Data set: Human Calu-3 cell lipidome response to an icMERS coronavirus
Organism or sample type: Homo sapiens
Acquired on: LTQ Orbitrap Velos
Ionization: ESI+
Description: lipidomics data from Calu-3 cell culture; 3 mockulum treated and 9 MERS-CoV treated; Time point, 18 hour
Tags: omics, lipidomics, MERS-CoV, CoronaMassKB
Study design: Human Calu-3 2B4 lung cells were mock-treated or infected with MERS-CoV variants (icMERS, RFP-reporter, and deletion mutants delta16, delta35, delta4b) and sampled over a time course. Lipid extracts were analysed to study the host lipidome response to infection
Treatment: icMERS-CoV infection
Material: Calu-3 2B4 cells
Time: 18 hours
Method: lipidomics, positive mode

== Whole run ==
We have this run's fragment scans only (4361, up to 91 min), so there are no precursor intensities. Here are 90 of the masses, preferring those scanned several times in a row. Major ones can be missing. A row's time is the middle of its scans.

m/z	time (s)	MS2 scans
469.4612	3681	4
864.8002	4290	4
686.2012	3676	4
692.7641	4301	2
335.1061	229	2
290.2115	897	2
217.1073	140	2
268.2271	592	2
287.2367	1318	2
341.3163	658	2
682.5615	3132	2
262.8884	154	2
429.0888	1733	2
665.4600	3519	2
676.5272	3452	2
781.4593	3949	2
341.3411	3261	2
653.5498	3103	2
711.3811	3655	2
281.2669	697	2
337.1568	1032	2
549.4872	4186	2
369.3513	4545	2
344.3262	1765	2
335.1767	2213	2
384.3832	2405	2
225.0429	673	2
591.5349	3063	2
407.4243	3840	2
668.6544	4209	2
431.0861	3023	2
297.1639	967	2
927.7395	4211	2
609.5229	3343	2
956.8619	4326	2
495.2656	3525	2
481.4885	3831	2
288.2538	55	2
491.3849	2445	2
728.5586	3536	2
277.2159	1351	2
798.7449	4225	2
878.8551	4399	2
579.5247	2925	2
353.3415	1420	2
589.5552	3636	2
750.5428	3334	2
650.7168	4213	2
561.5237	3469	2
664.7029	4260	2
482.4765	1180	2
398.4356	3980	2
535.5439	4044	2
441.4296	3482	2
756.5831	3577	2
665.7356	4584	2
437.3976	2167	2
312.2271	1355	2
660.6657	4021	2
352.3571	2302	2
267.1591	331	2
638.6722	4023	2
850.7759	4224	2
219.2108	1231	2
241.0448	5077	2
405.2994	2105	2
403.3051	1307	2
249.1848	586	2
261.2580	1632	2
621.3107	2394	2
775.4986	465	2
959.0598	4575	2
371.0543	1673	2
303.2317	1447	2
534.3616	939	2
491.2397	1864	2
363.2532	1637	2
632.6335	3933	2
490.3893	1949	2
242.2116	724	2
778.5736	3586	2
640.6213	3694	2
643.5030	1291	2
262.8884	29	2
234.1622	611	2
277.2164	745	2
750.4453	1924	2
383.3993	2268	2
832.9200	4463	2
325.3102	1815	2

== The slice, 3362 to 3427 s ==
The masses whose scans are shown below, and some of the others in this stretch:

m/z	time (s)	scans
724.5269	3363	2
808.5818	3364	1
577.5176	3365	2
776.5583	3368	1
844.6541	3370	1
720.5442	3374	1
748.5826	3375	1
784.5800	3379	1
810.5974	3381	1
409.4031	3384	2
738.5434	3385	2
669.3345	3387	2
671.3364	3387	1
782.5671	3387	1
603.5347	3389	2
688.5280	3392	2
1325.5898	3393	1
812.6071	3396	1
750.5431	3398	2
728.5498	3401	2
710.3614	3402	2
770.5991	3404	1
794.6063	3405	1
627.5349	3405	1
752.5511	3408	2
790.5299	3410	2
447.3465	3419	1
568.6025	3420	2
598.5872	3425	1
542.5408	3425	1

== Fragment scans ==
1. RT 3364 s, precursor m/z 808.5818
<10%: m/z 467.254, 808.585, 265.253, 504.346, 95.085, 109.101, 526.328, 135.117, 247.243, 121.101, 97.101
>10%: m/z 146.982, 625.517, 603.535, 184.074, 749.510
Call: A weak lead: PC 36:2, C44H84NO8P, [M+Na]+. A better scan would help confirm this. Estimated probability 0.60.
Annotated peaks:
- m/z 146.982 C2H5NaO4P+
- m/z 265.253 C18H33O+
- m/z 467.254 C23H41NaO6P+
- m/z 749.510 C41H75NaO8P+ (loss of C3H9N)
- m/z 808.585 precursor

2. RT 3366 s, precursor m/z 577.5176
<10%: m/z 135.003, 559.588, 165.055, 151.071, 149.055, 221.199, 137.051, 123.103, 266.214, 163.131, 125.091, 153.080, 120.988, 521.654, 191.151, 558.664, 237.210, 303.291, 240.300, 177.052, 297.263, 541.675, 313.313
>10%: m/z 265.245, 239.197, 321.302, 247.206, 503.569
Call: The ion is C37H69O4+. A better scan would help confirm this.

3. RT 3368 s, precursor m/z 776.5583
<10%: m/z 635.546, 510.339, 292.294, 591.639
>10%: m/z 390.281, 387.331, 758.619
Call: Ion formula probably C45H79NO7P+. A better scan would help confirm this.

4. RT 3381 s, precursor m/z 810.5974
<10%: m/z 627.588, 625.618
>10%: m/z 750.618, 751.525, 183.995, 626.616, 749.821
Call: A weak lead: PC 38:4, C46H84NO8P, [M+H]+. A better scan would help confirm this. Estimated probability 0.65.

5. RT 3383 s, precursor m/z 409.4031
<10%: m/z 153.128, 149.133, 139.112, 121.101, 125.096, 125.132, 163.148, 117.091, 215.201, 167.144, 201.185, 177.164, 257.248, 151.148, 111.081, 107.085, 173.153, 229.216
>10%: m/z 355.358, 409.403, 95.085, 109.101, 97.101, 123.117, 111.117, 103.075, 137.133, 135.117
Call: Candidate ion formulas, none certain: C27H53O2+ 0.87. Top candidate: [M+H]+ of C27H52O2. Assuming C27H53O2+: fragment formulas: 355.358 C23H47O2+, 257.248 C16H33O2+, 229.216 C14H29O2+, 215.201 C13H27O2+, 201.185 C12H25O2+, 177.164 C13H21+, 173.153 C10H21O2+, 167.144 C11H19O+, 163.148 C12H19+, 153.128 C10H17O+, 151.148 C11H19+, 149.133 C11H17+, 139.112 C9H15O+, 137.133 C10H17+, 135.117 C10H15+, 125.132 C9H17+, 125.096 C8H13O+, 123.117 C9H15+, 121.101 C9H13+, 117.091 C6H13O2+, 111.117 C8H15+, 111.081 C7H11O+, 109.101 C8H13+, 107.085 C8H11+, 103.075 C5H11O2+, 97.101 C7H13+, 95.085 C7H11+.

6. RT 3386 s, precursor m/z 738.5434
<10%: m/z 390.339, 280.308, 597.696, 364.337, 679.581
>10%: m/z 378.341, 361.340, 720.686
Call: The ion is C42H77NO7P+. A better scan would help confirm this. Estimated probability 0.98.

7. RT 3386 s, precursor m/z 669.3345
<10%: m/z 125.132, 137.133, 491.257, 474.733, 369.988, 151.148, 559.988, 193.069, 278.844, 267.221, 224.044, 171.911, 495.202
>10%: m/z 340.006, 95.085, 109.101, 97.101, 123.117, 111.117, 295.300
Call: Small ions: 151.148 C11H19+, 137.133 C10H17+, 125.132 C9H17+, 123.117 C9H15+, 111.117 C8H15+, 109.101 C8H13+, 97.101 C7H13+, 95.085 C7H11+.

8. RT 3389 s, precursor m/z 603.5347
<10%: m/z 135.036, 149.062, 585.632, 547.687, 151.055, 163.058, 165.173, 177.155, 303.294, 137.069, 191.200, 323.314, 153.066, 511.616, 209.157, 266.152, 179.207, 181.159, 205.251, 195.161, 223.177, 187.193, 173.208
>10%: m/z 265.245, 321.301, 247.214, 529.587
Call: Ion formula probably C39H71O4+. A better scan would help confirm this. Some main peaks are unassigned, so the spectrum may be mixed.

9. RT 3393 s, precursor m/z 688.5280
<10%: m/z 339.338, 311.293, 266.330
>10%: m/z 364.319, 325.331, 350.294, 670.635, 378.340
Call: The ion is C38H75NO7P+. A better scan would help confirm this.

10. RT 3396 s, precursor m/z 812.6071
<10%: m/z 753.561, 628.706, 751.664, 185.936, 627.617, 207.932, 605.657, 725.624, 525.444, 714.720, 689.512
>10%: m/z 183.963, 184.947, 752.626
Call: A weak lead: PC 38:4, C46H84NO8P, [M+H]+. What was isolated is the M+2 isotope of that ion. Estimated probability 0.55.

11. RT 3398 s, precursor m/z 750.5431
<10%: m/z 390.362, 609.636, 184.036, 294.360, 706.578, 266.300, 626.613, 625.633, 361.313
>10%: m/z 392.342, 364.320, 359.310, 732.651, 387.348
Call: The ion is C43H77NO7P+. Estimated probability 0.98. Class: Glycerophospholipids. A better scan would help confirm this.
Annotated peaks:
- m/z 364.320 C23H42NO2+
- m/z 387.348 C23H47O4+

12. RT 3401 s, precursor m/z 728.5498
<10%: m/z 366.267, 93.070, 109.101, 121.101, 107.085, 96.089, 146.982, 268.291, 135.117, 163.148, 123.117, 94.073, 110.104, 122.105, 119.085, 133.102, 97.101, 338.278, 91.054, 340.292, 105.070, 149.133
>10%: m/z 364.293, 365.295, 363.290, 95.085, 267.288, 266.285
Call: Small ions: 121.101 C9H13+, 109.101 C8H13+, 107.085 C8H11+, 95.085 C7H11+, 93.070 C7H9+.

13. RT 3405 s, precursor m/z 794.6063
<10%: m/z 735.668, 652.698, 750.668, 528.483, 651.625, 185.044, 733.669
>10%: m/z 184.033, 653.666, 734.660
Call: Ion formula probably C46H85NO7P+. A better scan would help confirm this. Some main peaks are unassigned, so the spectrum may be mixed.

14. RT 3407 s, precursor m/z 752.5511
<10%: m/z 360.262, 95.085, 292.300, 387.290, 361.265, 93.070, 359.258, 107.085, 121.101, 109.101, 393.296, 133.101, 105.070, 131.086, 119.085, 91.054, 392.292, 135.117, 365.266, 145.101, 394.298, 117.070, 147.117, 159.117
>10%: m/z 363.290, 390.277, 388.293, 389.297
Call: Small ions: 95.085 C7H11+, 93.070 C7H9+.

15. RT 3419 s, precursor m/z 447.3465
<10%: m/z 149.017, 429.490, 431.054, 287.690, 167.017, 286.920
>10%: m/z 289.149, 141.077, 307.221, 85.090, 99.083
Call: Ion formula probably C28H47O4+. A better scan would help confirm this. Some main peaks are unassigned, so the spectrum may be mixed.

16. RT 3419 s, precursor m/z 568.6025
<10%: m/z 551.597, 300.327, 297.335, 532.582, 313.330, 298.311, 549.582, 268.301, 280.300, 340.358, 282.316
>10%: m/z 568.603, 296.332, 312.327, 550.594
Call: Likely formula C37H77NO2 ([M+H]+, ion C37H78NO2+). Estimated probability 0.86.
Annotated peaks:
- m/z 296.332 C20H42N+
- m/z 298.311 C19H40NO+
- m/z 300.327 C19H42NO+
- m/z 312.327 C20H42NO+
- m/z 532.582 C37H74N+ (loss of 2 H2O)
- m/z 550.594 C37H76NO+ (loss of H2O)
- m/z 568.603 precursor
Candidates for C37H77NO2 [M+H]+, with the chance of each:
- 0.24 1-[2-hydroxyoctadecyl(methyl)amino]octadecan-2-ol, CCCCCCCCCCCCCCCCC(O)CN(C)CC(O)CCCCCCCCCCCCCCCC
- 0.06 CCCCCCCCCCCCCCCCCC[N+](C)([O-])CC(O)CCCCCCCCCCCCCCCC (in silico)
- 0.70 other

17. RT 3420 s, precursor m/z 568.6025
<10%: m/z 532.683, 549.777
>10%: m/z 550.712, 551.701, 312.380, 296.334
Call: Likely inorganic or metal-containing ion. Estimated probability 0.80.

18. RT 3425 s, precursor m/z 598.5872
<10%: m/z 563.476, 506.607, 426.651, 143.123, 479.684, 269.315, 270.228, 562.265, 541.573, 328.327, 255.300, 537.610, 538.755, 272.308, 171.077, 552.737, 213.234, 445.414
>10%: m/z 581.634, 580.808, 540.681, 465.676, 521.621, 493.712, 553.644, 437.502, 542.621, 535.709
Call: Likely inorganic or metal-containing ion. Estimated probability 0.65.

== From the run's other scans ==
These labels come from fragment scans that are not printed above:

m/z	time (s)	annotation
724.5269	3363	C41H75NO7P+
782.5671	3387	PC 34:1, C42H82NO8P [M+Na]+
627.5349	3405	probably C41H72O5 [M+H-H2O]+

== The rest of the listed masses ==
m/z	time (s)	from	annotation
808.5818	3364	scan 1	tentatively PC 36:2, C44H84NO8P [M+Na]+
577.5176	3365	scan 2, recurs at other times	probably C37H69O4+ (perhaps background, or a peak's tail)
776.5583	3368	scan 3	tentatively C45H79NO7P+
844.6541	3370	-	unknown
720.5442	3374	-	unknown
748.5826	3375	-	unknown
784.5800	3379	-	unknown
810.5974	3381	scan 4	tentatively PC 38:4, C46H84NO8P [M+H]+
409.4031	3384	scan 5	unknown
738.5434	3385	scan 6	probably C42H77NO7P+
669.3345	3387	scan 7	unknown
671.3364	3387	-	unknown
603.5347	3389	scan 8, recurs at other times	tentatively C39H71O4+ (the spectrum may be mixed) (perhaps background, or a peak's tail)
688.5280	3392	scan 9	probably C38H75NO7P+
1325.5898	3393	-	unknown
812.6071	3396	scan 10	perhaps an isotope peak of C46H85NO8P+
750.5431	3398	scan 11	probably C43H77NO7P+
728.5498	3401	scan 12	unknown
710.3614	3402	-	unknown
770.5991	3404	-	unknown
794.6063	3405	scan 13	tentatively C46H85NO7P+ (the spectrum may be mixed)
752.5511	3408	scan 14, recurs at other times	unknown (perhaps background, or a peak's tail)
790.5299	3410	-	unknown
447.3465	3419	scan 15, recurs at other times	tentatively C28H47O4+ (the spectrum may be mixed) (perhaps background, or a peak's tail)
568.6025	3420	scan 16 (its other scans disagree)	probably C37H77NO2 [M+H]+
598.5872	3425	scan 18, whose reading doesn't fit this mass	unknown
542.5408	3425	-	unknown